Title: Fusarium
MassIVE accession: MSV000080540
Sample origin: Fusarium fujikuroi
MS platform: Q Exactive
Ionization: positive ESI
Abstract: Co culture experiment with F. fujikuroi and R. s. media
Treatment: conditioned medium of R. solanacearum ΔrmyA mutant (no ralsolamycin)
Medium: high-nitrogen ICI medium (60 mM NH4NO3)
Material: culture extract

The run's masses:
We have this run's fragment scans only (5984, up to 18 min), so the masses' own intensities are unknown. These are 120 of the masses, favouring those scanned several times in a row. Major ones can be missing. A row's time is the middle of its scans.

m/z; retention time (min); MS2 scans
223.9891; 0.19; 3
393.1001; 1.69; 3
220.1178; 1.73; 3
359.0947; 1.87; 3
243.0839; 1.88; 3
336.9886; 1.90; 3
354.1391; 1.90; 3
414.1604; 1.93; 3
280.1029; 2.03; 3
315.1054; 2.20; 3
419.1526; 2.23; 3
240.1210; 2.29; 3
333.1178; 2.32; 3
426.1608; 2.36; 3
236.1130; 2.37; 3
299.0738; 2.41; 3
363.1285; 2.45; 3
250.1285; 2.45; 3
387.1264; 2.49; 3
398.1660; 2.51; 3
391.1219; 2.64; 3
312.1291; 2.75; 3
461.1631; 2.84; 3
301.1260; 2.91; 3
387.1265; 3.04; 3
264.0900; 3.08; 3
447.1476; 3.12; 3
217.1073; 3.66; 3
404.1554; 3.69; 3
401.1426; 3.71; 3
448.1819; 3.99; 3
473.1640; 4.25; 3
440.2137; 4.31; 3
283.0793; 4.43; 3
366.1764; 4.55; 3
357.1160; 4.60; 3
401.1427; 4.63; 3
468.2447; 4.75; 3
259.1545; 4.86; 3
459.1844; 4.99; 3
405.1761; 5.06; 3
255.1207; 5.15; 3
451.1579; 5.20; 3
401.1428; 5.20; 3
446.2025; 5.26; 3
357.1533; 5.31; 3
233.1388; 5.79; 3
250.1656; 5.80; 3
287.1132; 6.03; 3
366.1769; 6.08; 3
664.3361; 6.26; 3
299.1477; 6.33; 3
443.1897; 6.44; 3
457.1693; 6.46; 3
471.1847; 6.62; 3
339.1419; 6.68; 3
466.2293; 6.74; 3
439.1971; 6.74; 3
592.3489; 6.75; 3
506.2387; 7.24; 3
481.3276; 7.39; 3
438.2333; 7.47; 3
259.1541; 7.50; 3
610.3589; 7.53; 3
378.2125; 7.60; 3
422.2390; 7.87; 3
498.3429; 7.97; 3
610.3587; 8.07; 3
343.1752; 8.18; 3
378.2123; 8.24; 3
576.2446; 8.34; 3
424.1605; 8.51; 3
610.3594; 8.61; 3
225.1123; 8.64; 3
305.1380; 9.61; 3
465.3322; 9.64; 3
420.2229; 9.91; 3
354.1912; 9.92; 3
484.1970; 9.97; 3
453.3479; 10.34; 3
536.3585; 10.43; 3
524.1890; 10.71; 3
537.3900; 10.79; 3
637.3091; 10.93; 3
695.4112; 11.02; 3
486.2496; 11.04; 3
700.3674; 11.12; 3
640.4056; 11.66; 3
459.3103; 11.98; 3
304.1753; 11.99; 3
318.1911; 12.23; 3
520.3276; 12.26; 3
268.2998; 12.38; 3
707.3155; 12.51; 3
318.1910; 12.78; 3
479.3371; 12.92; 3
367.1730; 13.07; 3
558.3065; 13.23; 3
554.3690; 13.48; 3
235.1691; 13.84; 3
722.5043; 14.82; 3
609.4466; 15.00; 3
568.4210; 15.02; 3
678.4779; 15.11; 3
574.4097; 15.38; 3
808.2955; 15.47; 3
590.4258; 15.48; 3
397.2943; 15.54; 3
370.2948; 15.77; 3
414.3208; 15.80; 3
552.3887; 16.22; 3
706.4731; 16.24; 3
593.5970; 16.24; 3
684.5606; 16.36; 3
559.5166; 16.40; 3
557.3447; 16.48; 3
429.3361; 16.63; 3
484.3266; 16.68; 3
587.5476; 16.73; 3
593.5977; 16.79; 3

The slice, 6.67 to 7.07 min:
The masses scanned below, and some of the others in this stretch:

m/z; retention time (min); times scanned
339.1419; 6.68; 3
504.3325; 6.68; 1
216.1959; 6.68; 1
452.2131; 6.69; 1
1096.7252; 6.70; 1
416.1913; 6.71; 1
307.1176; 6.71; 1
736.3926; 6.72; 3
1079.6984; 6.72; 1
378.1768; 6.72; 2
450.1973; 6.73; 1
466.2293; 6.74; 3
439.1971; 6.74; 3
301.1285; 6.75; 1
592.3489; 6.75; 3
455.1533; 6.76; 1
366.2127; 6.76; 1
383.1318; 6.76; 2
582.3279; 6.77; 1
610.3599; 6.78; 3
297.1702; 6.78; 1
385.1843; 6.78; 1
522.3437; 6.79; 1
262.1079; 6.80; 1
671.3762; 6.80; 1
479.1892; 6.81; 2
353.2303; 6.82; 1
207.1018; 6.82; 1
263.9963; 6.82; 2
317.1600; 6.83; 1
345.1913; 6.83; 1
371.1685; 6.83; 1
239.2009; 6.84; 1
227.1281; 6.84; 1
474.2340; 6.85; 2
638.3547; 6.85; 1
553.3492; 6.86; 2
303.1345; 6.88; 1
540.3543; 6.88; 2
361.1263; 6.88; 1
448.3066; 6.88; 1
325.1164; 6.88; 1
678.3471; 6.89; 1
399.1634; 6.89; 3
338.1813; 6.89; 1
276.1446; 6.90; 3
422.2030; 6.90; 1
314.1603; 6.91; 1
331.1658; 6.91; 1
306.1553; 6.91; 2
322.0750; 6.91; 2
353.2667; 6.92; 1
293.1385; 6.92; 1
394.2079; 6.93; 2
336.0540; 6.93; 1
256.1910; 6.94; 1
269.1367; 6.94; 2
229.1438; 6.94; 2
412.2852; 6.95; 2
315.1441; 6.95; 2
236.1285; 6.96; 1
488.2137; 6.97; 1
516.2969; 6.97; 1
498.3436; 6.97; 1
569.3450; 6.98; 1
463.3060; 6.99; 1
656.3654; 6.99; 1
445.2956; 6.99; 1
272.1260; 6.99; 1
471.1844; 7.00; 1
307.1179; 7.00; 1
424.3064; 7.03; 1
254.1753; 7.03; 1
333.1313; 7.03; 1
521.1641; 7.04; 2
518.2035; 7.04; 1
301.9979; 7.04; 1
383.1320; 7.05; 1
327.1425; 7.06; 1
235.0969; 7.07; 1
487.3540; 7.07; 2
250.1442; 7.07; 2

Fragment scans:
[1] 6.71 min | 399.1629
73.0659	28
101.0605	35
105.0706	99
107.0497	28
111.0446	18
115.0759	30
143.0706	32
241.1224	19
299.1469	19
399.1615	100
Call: Small ions: 105.0706 C8H9+, 101.0605 C5H9O2+, 73.0659 C4H9O+. Candidate ion formulas, none certain: C17H28NaO9+ 0.10. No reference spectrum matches.

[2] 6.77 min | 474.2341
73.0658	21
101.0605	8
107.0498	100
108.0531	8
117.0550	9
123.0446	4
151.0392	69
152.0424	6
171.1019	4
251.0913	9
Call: Small ions: 117.0550 C5H9O3+, 101.0605 C5H9O2+, 73.0658 C4H9O+. Formula: undetermined. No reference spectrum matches.

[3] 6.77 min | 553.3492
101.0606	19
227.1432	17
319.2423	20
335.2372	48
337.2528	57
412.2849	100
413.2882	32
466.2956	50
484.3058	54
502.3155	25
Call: Best ion formula, uncertain: C29H49N2O8+. Another ion of the same compound would help confirm this.

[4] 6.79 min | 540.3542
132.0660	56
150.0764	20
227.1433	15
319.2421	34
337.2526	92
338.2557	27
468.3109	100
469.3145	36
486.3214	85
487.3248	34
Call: C29H50NO8+; most likely C29H49NO8 as [M+H]+. No structure assigned. Estimated probability 0.90. Likely class: Steroids and steroid derivatives.
Possible structures for C29H49NO8 [M+H]+ (probability):
- CC(CCC(=O)NCC(=O)OCC(O)CO)C1CCC2C3C(O)CC4CC(O)CCC4(C)C3CC(O)C12C (in silico) (21%)
- other (79%)
Peak formulas, by exact mass:
- 132.0660: C5H10NO3+
- 150.0764: C5H12NO4+
- 227.1433: C16H19O+
- 468.3109: C29H42NO4+
- 486.3214: C29H44NO5+ loss of 3 H2O

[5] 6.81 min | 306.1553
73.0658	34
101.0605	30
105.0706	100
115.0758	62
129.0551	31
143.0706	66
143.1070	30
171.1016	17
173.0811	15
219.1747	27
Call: Best ion formula, uncertain: C13H24NO7+. Estimated probability 0.67.
Peak formulas, by exact mass:
- 73.0658: C4H9O+
- 101.0605: C5H9O2+
- 105.0706: C8H9+
- 115.0758: C6H11O2+
- 129.0551: C6H9O3+
- 143.1070: C8H15O2+
- 171.1016: C9H15O3+
- 173.0811: C8H13O4+

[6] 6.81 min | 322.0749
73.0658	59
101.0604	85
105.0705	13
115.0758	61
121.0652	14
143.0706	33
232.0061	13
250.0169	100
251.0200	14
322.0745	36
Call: Small ions: 105.0705 C8H9+, 101.0604 C5H9O2+, 73.0658 C4H9O+. Candidate ion formulas, none certain: C15H16NO5S+ 0.44. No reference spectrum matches.

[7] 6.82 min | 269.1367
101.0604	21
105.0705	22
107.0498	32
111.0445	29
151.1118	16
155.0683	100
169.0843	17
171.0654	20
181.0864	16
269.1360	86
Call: Small ions: 105.0705 C8H9+, 101.0604 C5H9O2+. Formula: undetermined. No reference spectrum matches.

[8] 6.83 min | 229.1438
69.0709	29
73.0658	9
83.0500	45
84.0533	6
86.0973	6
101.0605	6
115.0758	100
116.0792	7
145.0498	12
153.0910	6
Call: Best ion formula, uncertain: C12H21O4+. This spectrum alone may not be enough to confirm it. Estimated probability 0.75.
Peak formulas, by exact mass:
- 69.0709: C5H9+
- 73.0658: C4H9O+
- 83.0500: C5H7O+
- 101.0605: C5H9O2+
- 115.0758: C6H11O2+
- 145.0498: C6H9O4+ loss of C6H12
- 153.0910: C9H13O2+ loss of C3H8O2

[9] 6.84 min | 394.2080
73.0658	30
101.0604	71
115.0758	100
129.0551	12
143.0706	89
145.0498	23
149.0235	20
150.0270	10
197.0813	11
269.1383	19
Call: Best ion formula, uncertain: C17H32NO9+. Estimated probability 0.64.
Peak formulas, by exact mass:
- 73.0658: C4H9O+
- 101.0604: C5H9O2+
- 115.0758: C6H11O2+
- 129.0551: C6H9O3+
- 145.0498: C6H9O4+
- 149.0235: C8H5O3+
- 197.0813: C10H13O4+
- 269.1383: C14H21O5+

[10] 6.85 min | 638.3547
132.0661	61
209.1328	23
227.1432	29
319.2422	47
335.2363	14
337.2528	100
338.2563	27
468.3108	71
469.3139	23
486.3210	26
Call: Best ion formula, uncertain: C33H52NO11+. Estimated probability 0.72.
Peak formulas, by exact mass:
- 132.0661: C5H10NO3+
- 209.1328: C16H17+
- 227.1432: C16H19O+
- 319.2422: C24H31+
- 335.2363: C24H31O+
- 337.2528: C24H33O+
- 468.3108: C29H42NO4+

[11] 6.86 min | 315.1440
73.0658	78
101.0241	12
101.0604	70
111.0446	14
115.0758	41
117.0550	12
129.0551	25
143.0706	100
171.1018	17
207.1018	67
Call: Candidate ion formulas, none certain: C15H23O7+ 0.77. Top candidate: [M+H]+ of C15H22O7. Under C15H23O7+: assigned ions: 207.1018 C12H15O3+, 171.1018 C9H15O3+, 129.0551 C6H9O3+, 117.0550 C5H9O3+, 115.0758 C6H11O2+, 111.0446 C6H7O2+, 101.0604 C5H9O2+, 101.0241 C4H5O3+, 73.0658 C4H9O+. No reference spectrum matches.

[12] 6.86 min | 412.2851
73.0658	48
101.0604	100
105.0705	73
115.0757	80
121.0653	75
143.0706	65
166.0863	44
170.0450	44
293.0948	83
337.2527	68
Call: Best ion formula, uncertain: C26H38NO3+. Estimated probability 0.54.
Peak formulas, by exact mass:
- 73.0658: C4H9O+
- 101.0604: C5H9O2+
- 105.0705: C8H9+
- 115.0757: C6H11O2+
- 121.0653: C8H9O+
- 166.0863: C9H12NO2+
- 337.2527: C24H33O+ loss of C2H5NO2

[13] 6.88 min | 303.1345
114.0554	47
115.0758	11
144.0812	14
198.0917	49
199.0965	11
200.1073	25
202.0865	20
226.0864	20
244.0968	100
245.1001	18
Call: Best ion formula, uncertain: C16H19N2O4+. Estimated probability 0.61.
Peak formulas, by exact mass:
- 114.0554: C5H8NO2+
- 115.0758: C6H11O2+
- 144.0812: C10H10N+
- 198.0917: C13H12NO+
- 200.1073: C13H14NO+
- 202.0865: C12H12NO2+
- 226.0864: C14H12NO2+ loss of C2H7NO2
- 244.0968: C14H14NO3+ loss of C2H5NO

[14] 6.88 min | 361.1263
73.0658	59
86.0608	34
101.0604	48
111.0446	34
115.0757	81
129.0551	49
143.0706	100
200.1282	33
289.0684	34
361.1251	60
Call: Best ion formula, uncertain: C17H22NaO7+. Another ion of the same compound would help confirm this. Estimated probability 0.56.
Peak formulas, by exact mass:
- 73.0658: C4H9O+
- 101.0604: C5H9O2+
- 111.0446: C6H7O2+
- 115.0757: C6H11O2+
- 129.0551: C6H9O3+
- 289.0684: C13H14NaO6+ loss of C4H8O
- 361.1251: precursor

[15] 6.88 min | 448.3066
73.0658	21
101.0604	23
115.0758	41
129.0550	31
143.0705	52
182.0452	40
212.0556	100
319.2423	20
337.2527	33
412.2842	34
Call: Tentatively glycocholic acid, CC(CCC(=O)NCC(=O)O)C1CCC2C3C(O)CC4CC(O)CCC4(C)C3CC(O)C12C or a related isomer (C26H43NO6, [M+H-H2O]+). Estimated probability 0.62.
Peak formulas, by exact mass:
- 73.0658: C4H9O+
- 101.0604: C5H9O2+
- 115.0758: C6H11O2+
- 129.0550: C6H9O3+
- 182.0452: C8H8NO4+
- 212.0556: C9H10NO5+
- 319.2423: C24H31+
- 337.2527: C24H33O+
- 412.2842: C26H38NO3+ loss of 2 H2O

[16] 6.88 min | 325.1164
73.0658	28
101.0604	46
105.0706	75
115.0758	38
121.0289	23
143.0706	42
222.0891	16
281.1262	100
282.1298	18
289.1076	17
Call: Small ions: 105.0706 C8H9+, 101.0604 C5H9O2+, 73.0658 C4H9O+. Formula: undetermined. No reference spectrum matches.

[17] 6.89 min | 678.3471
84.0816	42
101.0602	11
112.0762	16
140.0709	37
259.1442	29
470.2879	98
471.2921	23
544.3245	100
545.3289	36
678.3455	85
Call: Small ions: 84.0816 C5H10N+. Possible markers: 84.0816 (lysine or pipecolate immonium). Formula: undetermined. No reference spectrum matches.

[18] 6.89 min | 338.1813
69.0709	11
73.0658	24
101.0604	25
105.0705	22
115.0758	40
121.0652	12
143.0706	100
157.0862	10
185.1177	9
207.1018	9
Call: Candidate ion formulas, none certain: C14H28NO8+ 0.61. Top candidate: [M+NH4]+ of C14H24O8. Under C14H28NO8+: fragments: 207.1018 C12H15O3+, 185.1177 C10H17O3+, 157.0862 C8H13O3+, 121.0652 C8H9O+, 115.0758 C6H11O2+, 105.0705 C8H9+, 101.0604 C5H9O2+, 73.0658 C4H9O+, 69.0709 C5H9+. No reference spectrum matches.

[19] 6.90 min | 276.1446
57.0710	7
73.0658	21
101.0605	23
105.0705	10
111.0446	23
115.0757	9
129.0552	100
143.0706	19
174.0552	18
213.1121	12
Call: Best ion formula, uncertain: C12H22NO6+. This spectrum alone may not be enough to confirm it. Estimated probability 0.53.
Peak formulas, by exact mass:
- 57.0710: C4H9+
- 73.0658: C4H9O+
- 101.0605: C5H9O2+
- 105.0705: C8H9+
- 111.0446: C6H7O2+
- 115.0757: C6H11O2+
- 129.0552: C6H9O3+
- 174.0552: C10H8NO2+
- 213.1121: C11H17O4+ loss of CH5NO2

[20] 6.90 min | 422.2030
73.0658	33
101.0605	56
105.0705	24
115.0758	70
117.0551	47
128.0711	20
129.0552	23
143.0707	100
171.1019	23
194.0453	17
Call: Small ions: 117.0551 C5H9O3+, 105.0705 C8H9+, 101.0605 C5H9O2+, 73.0658 C4H9O+. Candidate ion formulas, none certain: C18H32NO10+ 0.48. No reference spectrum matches.

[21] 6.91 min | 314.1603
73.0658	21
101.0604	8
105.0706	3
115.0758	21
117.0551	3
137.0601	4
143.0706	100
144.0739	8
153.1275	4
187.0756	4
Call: C15H24NO6+; most likely C15H20O6 as [M+NH4]+. No structure assigned. Estimated probability 0.76.
Peak formulas, by exact mass:
- 73.0658: C4H9O+
- 101.0604: C5H9O2+
- 115.0758: C6H11O2+
- 153.1275: C10H17O+
- 187.0756: C12H11O2+

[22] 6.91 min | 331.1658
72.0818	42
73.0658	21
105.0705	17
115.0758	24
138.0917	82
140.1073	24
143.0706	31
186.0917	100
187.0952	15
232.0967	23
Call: Small ions: 105.0705 C8H9+, 73.0658 C4H9O+, 72.0818 C4H10N+. Candidate ion formulas, none certain: C18H23N2O4+ 0.33. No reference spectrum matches.

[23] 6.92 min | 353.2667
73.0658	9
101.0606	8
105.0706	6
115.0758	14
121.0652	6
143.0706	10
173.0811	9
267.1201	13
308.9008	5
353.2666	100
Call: Small ions: 105.0706 C8H9+, 101.0606 C5H9O2+, 73.0658 C4H9O+. Formula: undetermined. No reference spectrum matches.

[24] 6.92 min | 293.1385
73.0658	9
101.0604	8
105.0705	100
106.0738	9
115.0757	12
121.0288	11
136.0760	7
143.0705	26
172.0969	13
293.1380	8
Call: C16H21O5+; most likely C16H20O5 as [M+H]+. No structure assigned. Estimated probability 0.71.
Peak formulas, by exact mass:
- 73.0658: C4H9O+
- 101.0604: C5H9O2+
- 105.0705: C8H9+
- 115.0757: C6H11O2+
- 121.0288: C7H5O2+
- 293.1380: precursor

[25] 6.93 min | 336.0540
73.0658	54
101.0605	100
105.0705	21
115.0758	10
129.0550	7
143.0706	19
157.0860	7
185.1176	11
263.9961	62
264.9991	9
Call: Small ions: 105.0705 C8H9+, 101.0605 C5H9O2+, 73.0658 C4H9O+. Candidate ion formulas, none certain: C15H14NO6S+ 0.25. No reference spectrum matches.

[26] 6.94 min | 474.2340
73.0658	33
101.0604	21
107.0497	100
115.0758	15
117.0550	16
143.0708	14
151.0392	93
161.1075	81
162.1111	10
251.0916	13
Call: Small ions: 161.1075 C10H13N2+, 117.0550 C5H9O3+, 101.0604 C5H9O2+, 73.0658 C4H9O+. Formula: undetermined. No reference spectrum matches.

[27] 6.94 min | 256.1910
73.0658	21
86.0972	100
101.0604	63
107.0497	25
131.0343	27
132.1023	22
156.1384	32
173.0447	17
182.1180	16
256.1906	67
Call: C14H26NO3+; most likely C14H25NO3 as [M+H]+. No structure assigned. Estimated probability 0.72. Likely class: Carboxylic acids and derivatives.
Peak formulas, by exact mass:
- 73.0658: C4H9O+
- 86.0972: C5H12N+
- 101.0604: C5H9O2+
- 107.0497: C7H7O+
- 132.1023: C6H14NO2+
- 156.1384: C9H18NO+
- 182.1180: C10H16NO2+ loss of C4H10O
- 256.1906: precursor

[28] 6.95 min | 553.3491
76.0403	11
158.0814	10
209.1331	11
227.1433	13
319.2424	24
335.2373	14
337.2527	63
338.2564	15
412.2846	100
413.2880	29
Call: Best ion formula, uncertain: C29H49N2O8+.

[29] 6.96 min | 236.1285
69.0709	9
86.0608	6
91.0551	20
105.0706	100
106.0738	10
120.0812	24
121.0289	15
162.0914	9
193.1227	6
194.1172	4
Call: C13H18NO3+; most likely C13H17NO3 as [M+H]+. No structure assigned. Estimated probability 0.95.
Peak formulas, by exact mass:
- 69.0709: C5H9+
- 86.0608: C4H8NO+
- 91.0551: C7H7+
- 105.0706: C8H9+
- 120.0812: C8H10N+
- 121.0289: C7H5O2+
- 162.0914: C10H12NO+ loss of C3H6O2
- 193.1227: C12H17O2+ loss of HNCO
- 194.1172: C11H16NO2+ loss of C2H2O

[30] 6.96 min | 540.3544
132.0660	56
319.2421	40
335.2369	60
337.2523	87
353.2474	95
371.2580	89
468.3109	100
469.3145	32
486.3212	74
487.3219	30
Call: Best ion formula, uncertain: C29H50NO8+. This scan alone may not settle the call.

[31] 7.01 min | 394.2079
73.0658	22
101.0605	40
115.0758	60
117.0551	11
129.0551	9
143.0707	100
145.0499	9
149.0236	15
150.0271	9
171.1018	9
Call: Best ion formula, uncertain: C17H32NO9+. Estimated probability 0.64.
Peak formulas, by exact mass:
- 73.0658: C4H9O+
- 101.0605: C5H9O2+
- 115.0758: C6H11O2+
- 117.0551: C5H9O3+
- 129.0551: C6H9O3+
- 145.0499: C6H9O4+
- 149.0236: C8H5O3+
- 171.1018: C9H15O3+

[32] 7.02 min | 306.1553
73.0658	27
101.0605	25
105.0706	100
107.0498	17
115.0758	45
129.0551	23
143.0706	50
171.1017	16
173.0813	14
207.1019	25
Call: Best ion formula, uncertain: C13H24NO7+. Estimated probability 0.67.
Peak formulas, by exact mass:
- 73.0658: C4H9O+
- 101.0605: C5H9O2+
- 105.0706: C8H9+
- 107.0498: C7H7O+
- 115.0758: C6H11O2+
- 129.0551: C6H9O3+
- 171.1017: C9H15O3+
- 173.0813: C8H13O4+
- 207.1019: C12H15O3+

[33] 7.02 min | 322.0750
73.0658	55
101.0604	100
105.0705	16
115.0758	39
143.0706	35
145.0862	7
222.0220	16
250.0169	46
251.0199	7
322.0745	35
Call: Small ions: 105.0705 C8H9+, 101.0604 C5H9O2+, 73.0658 C4H9O+. Candidate ion formulas, none certain: C15H16NO5S+ 0.47. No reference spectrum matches.

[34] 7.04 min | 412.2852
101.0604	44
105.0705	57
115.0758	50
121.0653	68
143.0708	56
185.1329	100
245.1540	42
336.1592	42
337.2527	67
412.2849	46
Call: C26H38NO3+; most likely C26H41NO5 as [M+H-2H2O]+. No structure assigned. This scan alone may not settle the call. Estimated probability 0.77.
Peak formulas, by exact mass:
- 101.0604: C5H9O2+
- 105.0705: C8H9+
- 115.0758: C6H11O2+
- 121.0653: C8H9O+
- 185.1329: C14H17+
- 245.1540: C16H21O2+
- 337.2527: C24H33O+ loss of C2H5NO2
- 412.2849: precursor

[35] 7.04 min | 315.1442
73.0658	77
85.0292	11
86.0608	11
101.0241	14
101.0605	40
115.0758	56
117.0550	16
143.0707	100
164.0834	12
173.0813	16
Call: Small ions: 117.0550 C5H9O3+, 101.0605 C5H9O2+, 101.0241 C4H5O3+, 86.0608 C4H8NO+, 85.0292 C4H5O2+, 73.0658 C4H9O+. Candidate ion formulas, none certain: C16H19N4O3+ 0.27. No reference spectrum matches.

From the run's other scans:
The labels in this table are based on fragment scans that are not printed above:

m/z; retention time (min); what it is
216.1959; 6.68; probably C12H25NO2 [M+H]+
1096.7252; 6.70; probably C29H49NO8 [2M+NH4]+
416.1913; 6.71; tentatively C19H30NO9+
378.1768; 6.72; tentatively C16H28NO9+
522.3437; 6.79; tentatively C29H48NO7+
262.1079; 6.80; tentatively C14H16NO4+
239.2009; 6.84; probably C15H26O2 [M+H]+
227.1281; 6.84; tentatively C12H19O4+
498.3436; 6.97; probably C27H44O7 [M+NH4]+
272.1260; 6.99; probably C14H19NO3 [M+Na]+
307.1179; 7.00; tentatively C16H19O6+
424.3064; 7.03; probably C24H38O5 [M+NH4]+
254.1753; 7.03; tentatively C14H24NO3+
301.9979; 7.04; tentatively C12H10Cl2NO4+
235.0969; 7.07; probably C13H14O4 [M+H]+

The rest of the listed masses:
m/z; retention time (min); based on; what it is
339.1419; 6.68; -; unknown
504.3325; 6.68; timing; probably [M+H-2H2O]+ of the molecule that gives 1096.7252 (C29H49NO8)
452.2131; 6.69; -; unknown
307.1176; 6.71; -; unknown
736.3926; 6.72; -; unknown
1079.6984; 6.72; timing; probably [2M+H]+ of the molecule that gives 1096.7252 (C29H49NO8)
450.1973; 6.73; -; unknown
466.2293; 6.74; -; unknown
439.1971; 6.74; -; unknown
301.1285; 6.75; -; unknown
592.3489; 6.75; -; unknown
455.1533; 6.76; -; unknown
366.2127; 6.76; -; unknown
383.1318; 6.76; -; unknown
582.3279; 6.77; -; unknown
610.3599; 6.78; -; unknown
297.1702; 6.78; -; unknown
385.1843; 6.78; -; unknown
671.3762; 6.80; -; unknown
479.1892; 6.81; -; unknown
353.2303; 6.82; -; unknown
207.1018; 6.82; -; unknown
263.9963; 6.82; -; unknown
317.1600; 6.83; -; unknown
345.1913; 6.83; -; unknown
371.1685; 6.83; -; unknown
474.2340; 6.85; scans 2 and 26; unknown
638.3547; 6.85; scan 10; tentatively C33H52NO11+
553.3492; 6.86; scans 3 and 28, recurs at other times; tentatively C29H49N2O8+ (perhaps background, or a peak's tail)
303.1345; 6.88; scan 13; tentatively C16H19N2O4+
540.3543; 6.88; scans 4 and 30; probably C29H49NO8 [M+H]+
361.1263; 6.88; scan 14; tentatively C17H22NaO7+
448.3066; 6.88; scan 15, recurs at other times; tentatively glycocholic acid or an isomer, C26H43NO6 [M+H-H2O]+ (perhaps background, or a peak's tail)
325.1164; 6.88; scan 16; unknown
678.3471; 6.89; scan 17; unknown
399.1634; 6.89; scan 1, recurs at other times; unknown (perhaps background, or a peak's tail)
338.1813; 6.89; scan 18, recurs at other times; unknown (perhaps background, or a peak's tail)
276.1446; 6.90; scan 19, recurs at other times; tentatively C12H22NO6+ (perhaps background, or a peak's tail)
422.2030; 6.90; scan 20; unknown
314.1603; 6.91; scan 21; probably C15H20O6 [M+NH4]+
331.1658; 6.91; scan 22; unknown
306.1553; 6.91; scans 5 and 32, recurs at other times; tentatively C13H24NO7+ (perhaps background, or a peak's tail)
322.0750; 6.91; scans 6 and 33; unknown
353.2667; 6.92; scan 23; unknown
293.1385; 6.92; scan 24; probably C16H20O5 [M+H]+
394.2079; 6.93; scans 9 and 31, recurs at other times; tentatively C17H32NO9+ (perhaps background, or a peak's tail)
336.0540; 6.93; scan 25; unknown
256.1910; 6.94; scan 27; probably C14H25NO3 [M+H]+
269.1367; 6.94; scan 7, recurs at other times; unknown (perhaps background, or a peak's tail)
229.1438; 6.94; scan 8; tentatively C12H21O4+
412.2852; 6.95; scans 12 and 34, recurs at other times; probably C26H41NO5 [M+H-2H2O]+ (perhaps background, or a peak's tail)
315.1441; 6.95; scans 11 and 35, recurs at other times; unknown (perhaps background, or a peak's tail)
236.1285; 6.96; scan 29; probably C13H17NO3 [M+H]+
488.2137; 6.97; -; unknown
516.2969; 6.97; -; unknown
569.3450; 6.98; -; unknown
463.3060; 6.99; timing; probably [M+H-H2O]+ of the molecule that gives 498.3436 (C27H44O7)
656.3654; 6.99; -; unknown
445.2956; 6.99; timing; probably [M+H-2H2O]+ of the molecule that gives 498.3436 (C27H44O7)
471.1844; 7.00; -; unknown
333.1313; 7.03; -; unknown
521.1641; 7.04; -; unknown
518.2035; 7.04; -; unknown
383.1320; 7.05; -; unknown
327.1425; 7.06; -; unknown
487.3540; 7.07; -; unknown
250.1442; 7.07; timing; probably [M+H]+ of the molecule that gives 272.1260 (C14H19NO3)

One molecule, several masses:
- At 6.70 min, 3 masses probably come from one molecule, C29H49NO8: 1096.7252 [2M+NH4]+, 504.3325 [M+H-2H2O]+ and 1079.6984 [2M+H]+.
- At 6.97 min, 3 masses probably come from one molecule, C27H44O7: 498.3436 [M+NH4]+, 463.3060 [M+H-H2O]+ and 445.2956 [M+H-2H2O]+.
- At 6.99 min, 2 masses probably come from one molecule, C14H19NO3: 272.1260 [M+Na]+ and 250.1442 [M+H]+.